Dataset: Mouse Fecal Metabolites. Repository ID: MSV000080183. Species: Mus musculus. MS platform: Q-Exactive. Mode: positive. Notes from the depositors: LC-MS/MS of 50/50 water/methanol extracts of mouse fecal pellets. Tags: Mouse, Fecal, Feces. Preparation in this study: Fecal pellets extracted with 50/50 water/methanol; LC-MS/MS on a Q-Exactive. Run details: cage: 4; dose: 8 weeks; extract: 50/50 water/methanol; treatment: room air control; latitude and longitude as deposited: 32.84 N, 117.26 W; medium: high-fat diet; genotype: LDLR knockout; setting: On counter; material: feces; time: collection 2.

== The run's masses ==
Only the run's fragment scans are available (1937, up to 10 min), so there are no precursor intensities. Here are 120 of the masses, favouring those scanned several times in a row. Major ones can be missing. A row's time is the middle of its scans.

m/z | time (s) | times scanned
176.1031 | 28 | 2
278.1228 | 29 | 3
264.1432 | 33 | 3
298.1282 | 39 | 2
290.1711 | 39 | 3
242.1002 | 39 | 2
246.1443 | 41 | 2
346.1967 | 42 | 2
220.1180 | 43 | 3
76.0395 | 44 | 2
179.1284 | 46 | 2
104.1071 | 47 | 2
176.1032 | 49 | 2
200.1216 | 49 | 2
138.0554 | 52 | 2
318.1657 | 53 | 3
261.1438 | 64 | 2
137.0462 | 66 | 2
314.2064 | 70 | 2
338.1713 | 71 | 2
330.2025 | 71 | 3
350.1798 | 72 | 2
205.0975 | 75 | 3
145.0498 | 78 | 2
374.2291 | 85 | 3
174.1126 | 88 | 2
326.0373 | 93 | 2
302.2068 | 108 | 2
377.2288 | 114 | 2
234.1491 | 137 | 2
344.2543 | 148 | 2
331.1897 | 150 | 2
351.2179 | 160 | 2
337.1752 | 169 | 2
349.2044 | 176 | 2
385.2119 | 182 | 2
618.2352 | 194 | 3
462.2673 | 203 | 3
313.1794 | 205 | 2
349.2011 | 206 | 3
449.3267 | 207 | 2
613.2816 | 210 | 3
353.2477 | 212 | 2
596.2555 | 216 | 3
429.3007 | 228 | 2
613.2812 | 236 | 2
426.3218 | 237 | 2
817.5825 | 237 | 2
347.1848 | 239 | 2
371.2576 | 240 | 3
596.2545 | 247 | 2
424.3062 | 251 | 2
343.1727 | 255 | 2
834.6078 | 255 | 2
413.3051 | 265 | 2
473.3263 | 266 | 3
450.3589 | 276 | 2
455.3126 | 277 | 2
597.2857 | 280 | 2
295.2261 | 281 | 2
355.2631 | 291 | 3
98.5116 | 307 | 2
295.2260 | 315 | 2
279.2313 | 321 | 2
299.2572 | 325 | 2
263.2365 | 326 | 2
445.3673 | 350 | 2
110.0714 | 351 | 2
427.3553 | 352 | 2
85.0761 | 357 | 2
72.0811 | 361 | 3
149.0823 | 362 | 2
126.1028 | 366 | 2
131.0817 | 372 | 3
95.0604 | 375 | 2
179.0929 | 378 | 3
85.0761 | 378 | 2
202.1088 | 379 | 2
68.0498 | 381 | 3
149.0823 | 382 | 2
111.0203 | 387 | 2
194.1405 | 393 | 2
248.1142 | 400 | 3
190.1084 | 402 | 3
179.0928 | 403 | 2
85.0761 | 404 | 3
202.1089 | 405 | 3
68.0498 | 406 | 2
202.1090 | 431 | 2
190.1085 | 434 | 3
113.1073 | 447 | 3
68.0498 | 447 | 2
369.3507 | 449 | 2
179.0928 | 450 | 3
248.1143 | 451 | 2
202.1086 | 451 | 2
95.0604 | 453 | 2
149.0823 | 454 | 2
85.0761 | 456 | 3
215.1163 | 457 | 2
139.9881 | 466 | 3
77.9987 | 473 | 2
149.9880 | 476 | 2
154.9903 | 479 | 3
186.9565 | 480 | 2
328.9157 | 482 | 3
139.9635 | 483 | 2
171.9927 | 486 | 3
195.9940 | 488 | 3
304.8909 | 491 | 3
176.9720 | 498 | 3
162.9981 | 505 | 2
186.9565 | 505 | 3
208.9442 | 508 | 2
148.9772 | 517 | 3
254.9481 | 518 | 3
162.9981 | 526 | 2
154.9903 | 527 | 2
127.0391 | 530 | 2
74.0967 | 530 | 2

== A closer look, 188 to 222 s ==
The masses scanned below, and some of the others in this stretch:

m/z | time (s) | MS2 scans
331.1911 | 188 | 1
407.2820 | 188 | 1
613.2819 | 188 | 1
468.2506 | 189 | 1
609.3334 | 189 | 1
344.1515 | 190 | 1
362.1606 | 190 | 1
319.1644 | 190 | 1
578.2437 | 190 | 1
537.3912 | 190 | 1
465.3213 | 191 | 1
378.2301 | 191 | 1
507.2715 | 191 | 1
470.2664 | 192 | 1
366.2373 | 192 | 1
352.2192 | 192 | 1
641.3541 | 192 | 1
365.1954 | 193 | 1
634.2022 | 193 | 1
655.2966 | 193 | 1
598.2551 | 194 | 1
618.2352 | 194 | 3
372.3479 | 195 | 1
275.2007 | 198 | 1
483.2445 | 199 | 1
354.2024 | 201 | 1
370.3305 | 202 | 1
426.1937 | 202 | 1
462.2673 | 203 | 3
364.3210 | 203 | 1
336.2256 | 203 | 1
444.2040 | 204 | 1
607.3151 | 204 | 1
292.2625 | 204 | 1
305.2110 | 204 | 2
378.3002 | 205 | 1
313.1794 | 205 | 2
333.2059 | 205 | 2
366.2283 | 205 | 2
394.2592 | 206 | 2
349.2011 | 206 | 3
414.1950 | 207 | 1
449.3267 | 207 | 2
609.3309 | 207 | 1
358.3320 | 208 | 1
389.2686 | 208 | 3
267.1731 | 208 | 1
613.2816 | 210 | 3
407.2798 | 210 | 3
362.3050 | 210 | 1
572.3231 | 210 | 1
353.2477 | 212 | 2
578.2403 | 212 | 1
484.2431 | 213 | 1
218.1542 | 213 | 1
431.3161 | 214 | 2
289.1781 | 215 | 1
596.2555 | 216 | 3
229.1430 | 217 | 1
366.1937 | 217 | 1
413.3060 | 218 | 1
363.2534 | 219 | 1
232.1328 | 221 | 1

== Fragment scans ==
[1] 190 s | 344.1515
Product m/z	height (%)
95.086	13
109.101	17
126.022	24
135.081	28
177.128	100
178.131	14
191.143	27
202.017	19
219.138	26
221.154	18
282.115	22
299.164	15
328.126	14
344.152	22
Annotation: Likely formula C16H25NO5S ([M+H]+, ion C16H26NO5S+).
Assigned peaks:
95.086: C7H11+
109.101: C8H13+
126.022: C2H8NO3S+
135.081: C9H11O+
177.128: C12H17O+
191.143: C13H19O+
202.017: C7H8NO4S+
219.138: C14H19O2+
221.154: C14H21O2+
282.115: C14H20NO3S+ (C2H6O2 lost)
344.152: C16H26NO5S+ precursor

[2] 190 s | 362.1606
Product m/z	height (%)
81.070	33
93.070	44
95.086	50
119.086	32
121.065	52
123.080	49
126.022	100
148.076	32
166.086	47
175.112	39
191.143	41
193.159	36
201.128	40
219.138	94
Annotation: Tentative composition C16H28NO6S+. This ion alone may not settle the call.
Assigned peaks:
81.070: C6H9+
93.070: C7H9+
95.086: C7H11+
119.086: C9H11+
121.065: C8H9O+
123.080: C8H11O+
126.022: C2H8NO3S+
148.076: C9H10NO+
166.086: C9H12NO2+
175.112: C12H15O+
191.143: C13H19O+
193.159: C13H21O+
201.128: C14H17O+
219.138: C14H19O2+

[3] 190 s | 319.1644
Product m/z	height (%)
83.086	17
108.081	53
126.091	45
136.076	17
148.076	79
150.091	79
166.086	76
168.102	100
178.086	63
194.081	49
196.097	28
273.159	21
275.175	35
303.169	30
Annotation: Likely formula C17H22N2O4 ([M+H]+, ion C17H23N2O4+).
Assigned peaks:
83.086: C6H11+
108.081: C7H10N+
126.091: C7H12NO+
136.076: C8H10NO+
148.076: C9H10NO+
150.091: C9H12NO+
166.086: C9H12NO2+
168.102: C9H14NO2+
178.086: C10H12NO2+
194.081: C10H12NO3+
196.097: C10H14NO3+
273.159: C16H21N2O2+ (CH2O2 lost)
275.175: C16H23N2O2+ (CO2 lost)

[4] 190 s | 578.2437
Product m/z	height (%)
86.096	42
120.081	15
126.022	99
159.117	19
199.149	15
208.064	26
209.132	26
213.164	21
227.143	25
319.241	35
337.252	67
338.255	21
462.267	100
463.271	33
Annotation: [M+H-H2O]+ of C26H45NO10S2; a weak lead is 3-Sulfocholyltaurine, CC(CCC(=O)NCCS(=O)(=O)O)C1CCC2C3C(O)CC4CC(OS(=O)(=O)O)CCC4(C)C3CC(O)C12C or something close to it. Likely class: Steroids and steroid derivatives.
Assigned peaks:
86.096: C5H12N+
120.081: C8H10N+
126.022: C2H8NO3S+
159.117: C12H15+
199.149: C15H19+
208.064: C7H14NO4S+
209.132: C16H17+
213.164: C16H21+
227.143: C16H19O+
319.241: C24H31+
337.252: C24H33O+
462.267: C22H40NO9+
Chance of each structure:
3-Sulfocholyltaurine, CC(CCC(=O)NCCS(=O)(=O)O)C1CCC2C3C(O)CC4CC(OS(=O)(=O)O)CCC4(C)C3CC(O)C12C as [M+H-H2O]+, p=0.20
CC(CCC(=O)NCCS(=O)(=O)O)C1CCC2C3C(OS(=O)(=O)O)CC4CC(O)CCC4(C)C3CC(O)C12C as [M+H-H2O]+, p=0.07
CC(CCC(=O)NCCS(=O)(=O)O)C1CCC2C3C(O)C=C4CC(OS(=O)(=O)O)CCC4(C)C3CCC12C as [M+H]+, p=0.06
none of these, p=0.67

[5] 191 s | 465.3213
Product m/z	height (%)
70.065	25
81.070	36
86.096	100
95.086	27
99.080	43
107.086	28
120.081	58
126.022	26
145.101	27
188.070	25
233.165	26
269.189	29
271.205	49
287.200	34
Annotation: Small ions: 145.101 C11H13+, 120.081 C8H10N+, 107.086 C8H11+, 95.086 C7H11+, 86.096 C5H12N+, 81.070 C6H9+, 70.065 C4H8N+. No confident formula. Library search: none.

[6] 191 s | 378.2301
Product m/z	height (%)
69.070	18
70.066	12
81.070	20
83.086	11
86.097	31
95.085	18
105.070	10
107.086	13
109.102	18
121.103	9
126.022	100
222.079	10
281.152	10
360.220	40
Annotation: Tentatively the lipid FA 16:1;O amide of taurine (C18H35NO5S, [M+H]+).
Assigned peaks:
69.070: C5H9+
70.066: C4H8N+
81.070: C6H9+
83.086: C6H11+
86.097: C5H12N+
95.085: C7H11+
105.070: C8H9+
107.086: C8H11+
109.102: C8H13+
126.022: C2H8NO3S+
222.079: C8H16NO4S+
360.220: C18H34NO4S+ (H2O lost)

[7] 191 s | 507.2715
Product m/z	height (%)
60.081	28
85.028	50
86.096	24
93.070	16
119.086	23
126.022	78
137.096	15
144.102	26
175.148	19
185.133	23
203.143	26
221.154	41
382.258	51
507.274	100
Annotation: Likely formula C23H42N2O8S ([M+H]+, ion C23H43N2O8S+).
Assigned peaks:
60.081: C3H10N+
85.028: C4H5O2+
86.096: C5H12N+
93.070: C7H9+
119.086: C9H11+
126.022: C2H8NO3S+
137.096: C9H13O+
144.102: C7H14NO2+
175.148: C13H19+
185.133: C14H17+
203.143: C14H19O+
221.154: C14H21O2+
382.258: C21H36NO5+
507.274: C23H43N2O8S+ precursor
Chance of each structure for C23H42N2O8S [M+H]+:
C[N+](C)(C)CC(CC(=O)[O-])OC(=O)CCCCCCCC=CCCCC(=O)NCCS(=O)(=O)O (in silico), p=0.11
none of these, p=0.89

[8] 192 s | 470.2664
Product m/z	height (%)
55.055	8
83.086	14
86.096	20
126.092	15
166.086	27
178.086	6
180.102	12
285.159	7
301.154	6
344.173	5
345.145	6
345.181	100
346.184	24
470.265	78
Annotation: Small ions: 86.096 C5H12N+, 83.086 C6H11+, 55.055 C4H7+. No confident formula. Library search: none.

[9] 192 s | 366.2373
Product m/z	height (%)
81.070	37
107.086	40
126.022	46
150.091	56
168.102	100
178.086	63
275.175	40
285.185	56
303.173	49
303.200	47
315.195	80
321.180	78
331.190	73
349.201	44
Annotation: Tentative composition C17H33N3NaO4+. This spectrum alone may not be enough to confirm it.
Assigned peaks:
81.070: C6H9+
107.086: C8H11+
150.091: C9H12NO+
168.102: C9H14NO2+
178.086: C10H12NO2+
321.180: C15H26N2NaO4+ (C2H7N lost)

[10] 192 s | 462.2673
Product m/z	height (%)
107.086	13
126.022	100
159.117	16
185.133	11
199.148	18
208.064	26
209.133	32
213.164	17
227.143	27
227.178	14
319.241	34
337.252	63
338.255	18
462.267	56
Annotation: Tentative composition C26H40NO4S+.
Assigned peaks:
107.086: C8H11+
126.022: C2H8NO3S+
159.117: C12H15+
185.133: C14H17+
199.148: C15H19+
208.064: C7H14NO4S+
209.133: C16H17+
213.164: C16H21+
227.143: C16H19O+
227.178: C17H23+
319.241: C24H31+
337.252: C24H33O+
462.267: C26H40NO4S+ precursor

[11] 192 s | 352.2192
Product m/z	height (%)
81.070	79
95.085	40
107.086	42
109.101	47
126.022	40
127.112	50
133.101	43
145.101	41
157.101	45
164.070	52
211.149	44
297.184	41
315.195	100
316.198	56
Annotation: Precursor loses 2 H2O to 316.198. Small ions: 145.101 C11H13+, 133.101 C10H13+, 109.101 C8H13+, 107.086 C8H11+, 95.085 C7H11+, 81.070 C6H9+. No confident formula. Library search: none.

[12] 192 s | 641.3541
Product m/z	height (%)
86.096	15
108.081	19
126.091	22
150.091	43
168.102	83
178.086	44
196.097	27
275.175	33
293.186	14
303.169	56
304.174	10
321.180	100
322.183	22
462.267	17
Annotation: The ion at 321.180 would be the monomer if this is a proton-bound dimer. Small ions: 108.081 C7H10N+, 86.096 C5H12N+. No confident formula. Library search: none.

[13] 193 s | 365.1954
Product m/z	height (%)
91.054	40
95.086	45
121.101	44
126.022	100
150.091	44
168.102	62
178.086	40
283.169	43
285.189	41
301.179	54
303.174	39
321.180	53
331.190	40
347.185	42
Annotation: Precursor loses H2O to 347.185, CH2O2 + H2O to 301.179. Small ions: 121.101 C9H13+, 95.086 C7H11+, 91.054 C7H7+. No confident formula. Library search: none.

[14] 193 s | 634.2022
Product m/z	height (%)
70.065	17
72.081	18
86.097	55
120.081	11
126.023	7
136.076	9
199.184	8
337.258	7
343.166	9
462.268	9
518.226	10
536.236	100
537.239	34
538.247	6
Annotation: Small ions: 120.081 C8H10N+, 86.097 C5H12N+, 72.081 C4H10N+, 70.065 C4H8N+. Ranked ion formulas (unconfirmed): C23H42NO15P2+, score 0.13. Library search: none.

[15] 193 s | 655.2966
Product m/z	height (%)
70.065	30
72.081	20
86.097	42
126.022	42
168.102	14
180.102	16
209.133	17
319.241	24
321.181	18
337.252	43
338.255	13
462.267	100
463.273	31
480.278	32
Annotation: Tentative composition C28H51N2O11S2+. This scan alone may not settle the call.
Assigned peaks:
70.065: C4H8N+
72.081: C4H10N+
86.097: C5H12N+
126.022: C2H8NO3S+
168.102: C9H14NO2+
180.102: C10H14NO2+
321.181: C17H25N2O4+

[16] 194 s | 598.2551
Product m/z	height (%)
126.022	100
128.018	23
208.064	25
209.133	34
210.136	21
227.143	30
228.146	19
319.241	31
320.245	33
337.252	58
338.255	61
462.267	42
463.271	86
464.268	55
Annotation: No confident formula. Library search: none.

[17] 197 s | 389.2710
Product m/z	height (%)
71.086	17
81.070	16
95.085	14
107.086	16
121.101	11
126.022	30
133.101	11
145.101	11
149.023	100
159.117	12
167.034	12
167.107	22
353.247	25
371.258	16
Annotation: Likely formula C24H36O4 ([M+H]+, ion C24H37O4+).
Assigned peaks:
71.086: C5H11+
81.070: C6H9+
95.085: C7H11+
107.086: C8H11+
121.101: C9H13+
133.101: C10H13+
145.101: C11H13+
149.023: C8H5O3+
159.117: C12H15+
167.034: C8H7O4+
167.107: C10H15O2+
353.247: C24H33O2+ (2 H2O lost)
371.258: C24H35O3+ (H2O lost)
Chance of each structure for C24H36O4 [M+H]+:
3,12-Diketocholanic acid, CC(CCC(=O)O)C1CCC2C3CCC4CC(=O)CCC4(C)C3CC(=O)C12C, p=0.06
CC(=O)OC1CCC2(C)C(CC=C3C2CCC2(C)C3CCC2C(C)C(=O)O)C1, p=0.06
none of these, p=0.88

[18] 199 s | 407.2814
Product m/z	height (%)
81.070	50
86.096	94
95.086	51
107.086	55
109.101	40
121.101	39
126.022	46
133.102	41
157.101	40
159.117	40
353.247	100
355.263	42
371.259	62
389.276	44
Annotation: Precursor loses 2 H2O to 371.259. Small ions: 159.117 C12H15+, 157.101 C12H13+, 133.102 C10H13+, 121.101 C9H13+, 109.101 C8H13+, 107.086 C8H11+, 95.086 C7H11+, 86.096 C5H12N+, 81.070 C6H9+. No confident formula. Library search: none.

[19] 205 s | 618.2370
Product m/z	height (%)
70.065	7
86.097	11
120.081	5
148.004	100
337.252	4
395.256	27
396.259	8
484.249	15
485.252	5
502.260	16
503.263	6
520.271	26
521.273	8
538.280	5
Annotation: [M+Na]+ of C26H45NO10S2; a weak lead is 3-Sulfocholyltaurine, CC(CCC(=O)NCCS(=O)(=O)O)C1CCC2C3C(O)CC4CC(OS(=O)(=O)O)CCC4(C)C3CC(O)C12C or something close to it. Likely class: Steroids and steroid derivatives.
Assigned peaks:
70.065: C4H8N+
86.097: C5H12N+
120.081: C8H10N+
520.271: C26H43NNaO6S+ (H2O4S lost)
538.280: C26H45NNaO7S+ (SO3 lost)
Chance of each structure for C26H45NO10S2 [M+Na]+:
3-Sulfocholyltaurine, CC(CCC(=O)NCCS(=O)(=O)O)C1CCC2C3C(O)CC4CC(OS(=O)(=O)O)CCC4(C)C3CC(O)C12C, p=0.14
CC(CCC(=O)NCCS(=O)(=O)O)C1CCC2C3C(OS(=O)(=O)O)CC4CC(O)CCC4(C)C3CC(O)C12C, p=0.09
CC(CCC(=O)NCCS(=O)(=O)O)C1CCC2C3C(OS(=O)(=O)O)C(O)C4CC(O)CCC4(C)C3CCC12C, p=0.07
none of these, p=0.70

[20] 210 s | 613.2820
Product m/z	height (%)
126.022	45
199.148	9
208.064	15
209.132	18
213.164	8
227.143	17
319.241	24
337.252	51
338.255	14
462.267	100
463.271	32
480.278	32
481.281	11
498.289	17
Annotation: [M+NH4]+ of C26H45NO10S2; a weak lead is 3-Sulfocholyltaurine, CC(CCC(=O)NCCS(=O)(=O)O)C1CCC2C3C(O)CC4CC(OS(=O)(=O)O)CCC4(C)C3CC(O)C12C or something close to it.
Assigned peaks:
126.022: C2H8NO3S+
199.148: C15H19+
208.064: C7H14NO4S+
213.164: C16H21+
227.143: C16H19O+
462.267: C22H40NO9+
498.289: C23H48NO6S2+
Chance of each structure for C26H45NO10S2 [M+NH4]+:
3-Sulfocholyltaurine, CC(CCC(=O)NCCS(=O)(=O)O)C1CCC2C3C(O)CC4CC(OS(=O)(=O)O)CCC4(C)C3CC(O)C12C, p=0.28
CC(CCC(=O)NCCS(=O)(=O)O)C1CCC2C3C(OS(=O)(=O)O)CC4CC(O)CCC4(C)C3CC(O)C12C, p=0.14
CC(CCC(=O)NCCS(=O)(=O)O)C1CCC2C3C(O)CC4CC(O)CCC4(C)C3CC(OS(=O)(=O)O)C12C (in silico), p=0.03
none of these, p=0.55

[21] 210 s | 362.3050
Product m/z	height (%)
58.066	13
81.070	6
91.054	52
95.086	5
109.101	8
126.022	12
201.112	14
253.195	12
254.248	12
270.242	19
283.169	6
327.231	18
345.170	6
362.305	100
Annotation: Tentative composition C23H40NO2+.
Assigned peaks:
58.066: C3H8N+
81.070: C6H9+
91.054: C7H7+
95.086: C7H11+
109.101: C8H13+
254.248: C16H32NO+
270.242: C16H32NO2+ (C7H8 lost)
362.305: C23H40NO2+ precursor

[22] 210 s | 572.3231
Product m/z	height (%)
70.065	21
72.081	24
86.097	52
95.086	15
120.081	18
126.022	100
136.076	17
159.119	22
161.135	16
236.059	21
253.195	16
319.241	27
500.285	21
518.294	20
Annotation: Likely formula C29H49NO8S ([M+H]+, ion C29H50NO8S+). Likely class: Steroids and steroid derivatives.
Assigned peaks:
70.065: C4H8N+
72.081: C4H10N+
86.097: C5H12N+
95.086: C7H11+
120.081: C8H10N+
126.022: C2H8NO3S+
136.076: C8H10NO+
236.059: C8H14NO5S+
253.195: C19H25+
500.285: C29H42NO4S+
518.294: C29H44NO5S+ (3 H2O lost)

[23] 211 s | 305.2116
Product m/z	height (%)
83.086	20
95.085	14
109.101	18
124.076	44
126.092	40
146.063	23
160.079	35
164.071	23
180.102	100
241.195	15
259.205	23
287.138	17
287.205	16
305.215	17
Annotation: Composition C19H29O3+; not identified further. Much of the strong signal is not assigned to this ion.

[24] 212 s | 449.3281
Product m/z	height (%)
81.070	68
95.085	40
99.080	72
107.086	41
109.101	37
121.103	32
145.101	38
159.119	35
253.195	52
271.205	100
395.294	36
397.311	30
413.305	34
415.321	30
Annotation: Precursor loses 2 H2O to 413.305. Small ions: 145.101 C11H13+, 109.101 C8H13+, 107.086 C8H11+, 95.085 C7H11+, 81.070 C6H9+. No confident formula. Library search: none.

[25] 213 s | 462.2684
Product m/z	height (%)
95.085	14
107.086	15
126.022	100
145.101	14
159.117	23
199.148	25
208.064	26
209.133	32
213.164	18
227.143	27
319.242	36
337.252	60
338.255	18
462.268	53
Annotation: Tentative composition C26H40NO4S+.
Assigned peaks:
95.085: C7H11+
107.086: C8H11+
126.022: C2H8NO3S+
145.101: C11H13+
159.117: C12H15+
199.148: C15H19+
208.064: C7H14NO4S+
209.133: C16H17+
213.164: C16H21+
227.143: C16H19O+
319.242: C24H31+
337.252: C24H33O+
462.268: C26H40NO4S+ precursor

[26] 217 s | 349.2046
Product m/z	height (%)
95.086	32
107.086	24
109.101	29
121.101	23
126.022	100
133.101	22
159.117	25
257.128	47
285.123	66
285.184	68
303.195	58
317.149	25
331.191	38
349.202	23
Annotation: Tentative composition C20H29O5+.
Assigned peaks:
95.086: C7H11+
107.086: C8H11+
109.101: C8H13+
121.101: C9H13+
133.101: C10H13+
159.117: C12H15+
285.184: C19H25O2+ (CH2O2 + H2O lost)
303.195: C19H27O3+ (CH2O2 lost)
331.191: C20H27O4+ (H2O lost)
349.202: C20H29O5+ precursor

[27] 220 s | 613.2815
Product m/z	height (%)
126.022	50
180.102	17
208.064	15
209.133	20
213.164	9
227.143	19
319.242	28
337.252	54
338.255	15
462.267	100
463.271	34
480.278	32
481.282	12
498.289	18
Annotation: [M+NH4]+ of C26H45NO10S2; a weak lead is 3-Sulfocholyltaurine, CC(CCC(=O)NCCS(=O)(=O)O)C1CCC2C3C(O)CC4CC(OS(=O)(=O)O)CCC4(C)C3CC(O)C12C or something close to it. Likely class: Steroids and steroid derivatives.
Assigned peaks:
126.022: C2H8NO3S+
180.102: C10H14NO2+
208.064: C7H14NO4S+
213.164: C16H21+
227.143: C16H19O+
498.289: C23H48NO6S2+
Chance of each structure for C26H45NO10S2 [M+NH4]+:
3-Sulfocholyltaurine, CC(CCC(=O)NCCS(=O)(=O)O)C1CCC2C3C(O)CC4CC(OS(=O)(=O)O)CCC4(C)C3CC(O)C12C, p=0.28
CC(CCC(=O)NCCS(=O)(=O)O)C1CCC2C3C(OS(=O)(=O)O)CC4CC(O)CCC4(C)C3CC(O)C12C, p=0.14
CC(CCC(=O)NCCS(=O)(=O)O)C1CCC2C3C(O)CC4CC(O)CCC4(C)C3CC(OS(=O)(=O)O)C12C (in silico), p=0.03
none of these, p=0.55

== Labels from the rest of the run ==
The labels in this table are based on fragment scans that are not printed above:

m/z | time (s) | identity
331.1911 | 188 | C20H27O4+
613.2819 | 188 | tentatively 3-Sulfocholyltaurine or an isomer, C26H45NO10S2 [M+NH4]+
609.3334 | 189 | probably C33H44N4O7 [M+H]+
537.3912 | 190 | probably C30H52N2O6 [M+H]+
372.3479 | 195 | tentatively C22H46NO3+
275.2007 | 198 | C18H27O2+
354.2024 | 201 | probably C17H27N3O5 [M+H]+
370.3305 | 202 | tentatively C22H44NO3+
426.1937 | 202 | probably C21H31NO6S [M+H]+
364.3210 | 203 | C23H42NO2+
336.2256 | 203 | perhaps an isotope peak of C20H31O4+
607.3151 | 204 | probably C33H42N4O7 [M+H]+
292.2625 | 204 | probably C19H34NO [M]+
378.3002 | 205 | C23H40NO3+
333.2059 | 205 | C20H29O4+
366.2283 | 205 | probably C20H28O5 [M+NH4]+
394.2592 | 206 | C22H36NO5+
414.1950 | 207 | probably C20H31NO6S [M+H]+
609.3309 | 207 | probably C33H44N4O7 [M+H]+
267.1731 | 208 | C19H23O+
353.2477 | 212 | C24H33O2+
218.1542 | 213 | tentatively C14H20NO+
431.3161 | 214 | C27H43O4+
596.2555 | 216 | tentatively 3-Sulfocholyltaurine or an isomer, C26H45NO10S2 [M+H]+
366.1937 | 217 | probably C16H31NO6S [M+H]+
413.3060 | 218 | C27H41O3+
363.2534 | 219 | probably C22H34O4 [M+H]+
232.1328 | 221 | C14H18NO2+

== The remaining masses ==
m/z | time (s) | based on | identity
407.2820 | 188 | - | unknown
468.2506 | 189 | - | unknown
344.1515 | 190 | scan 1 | probably C16H25NO5S [M+H]+
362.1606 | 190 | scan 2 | tentatively C16H28NO6S+
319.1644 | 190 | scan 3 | probably C17H22N2O4 [M+H]+
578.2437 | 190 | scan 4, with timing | probably [M+H-H2O]+ of the molecule that gives 613.2819 (tentatively 3-Sulfocholyltaurine or an isomer)
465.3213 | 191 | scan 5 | unknown
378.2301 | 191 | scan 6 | tentatively FA 16:1;O amide of taurine, C18H35NO5S [M+H]+
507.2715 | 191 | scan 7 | probably C23H42N2O8S [M+H]+
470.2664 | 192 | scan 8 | unknown
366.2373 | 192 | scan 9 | tentatively C17H33N3NaO4+
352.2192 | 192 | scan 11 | unknown
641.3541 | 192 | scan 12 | unknown
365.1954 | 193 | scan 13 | unknown
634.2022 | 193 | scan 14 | unknown
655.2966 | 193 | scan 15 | tentatively C28H51N2O11S2+
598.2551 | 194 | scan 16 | unknown
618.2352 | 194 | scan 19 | tentatively 3-Sulfocholyltaurine or an isomer, C26H45NO10S2 [M+Na]+
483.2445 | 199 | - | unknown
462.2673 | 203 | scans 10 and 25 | tentatively C26H40NO4S+
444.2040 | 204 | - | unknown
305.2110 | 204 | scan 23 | probably C19H29O3+ (the spectrum may be mixed)
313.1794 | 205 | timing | probably [M+H-2H2O]+ of the molecule that gives 366.2283 (C20H28O5)
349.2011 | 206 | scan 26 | tentatively C20H29O5+
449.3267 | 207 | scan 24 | unknown
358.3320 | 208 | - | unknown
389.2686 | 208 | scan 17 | probably C24H36O4 [M+H]+
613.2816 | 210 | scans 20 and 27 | tentatively 3-Sulfocholyltaurine or an isomer, C26H45NO10S2 [M+NH4]+
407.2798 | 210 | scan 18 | unknown
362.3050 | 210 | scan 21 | tentatively C23H40NO2+
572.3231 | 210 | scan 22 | probably C29H49NO8S [M+H]+
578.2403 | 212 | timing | probably [M+H-H2O]+ of the molecule that gives 613.2816 (tentatively 3-Sulfocholyltaurine or an isomer)
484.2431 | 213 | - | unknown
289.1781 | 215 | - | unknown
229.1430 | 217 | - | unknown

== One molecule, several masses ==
- At 188 s, 2 masses probably come from one molecule, tentatively 3-Sulfocholyltaurine or an isomer (C26H45NO10S2): 613.2819 [M+NH4]+ and 578.2437 [M+H-H2O]+.
- At 205 s, 2 masses probably come from one molecule, C20H28O5: 366.2283 [M+NH4]+ and 313.1794 [M+H-2H2O]+.
- At 210 s, 2 masses probably come from one molecule, tentatively 3-Sulfocholyltaurine or an isomer (C26H45NO10S2): 613.2816 [M+NH4]+ and 578.2403 [M+H-H2O]+.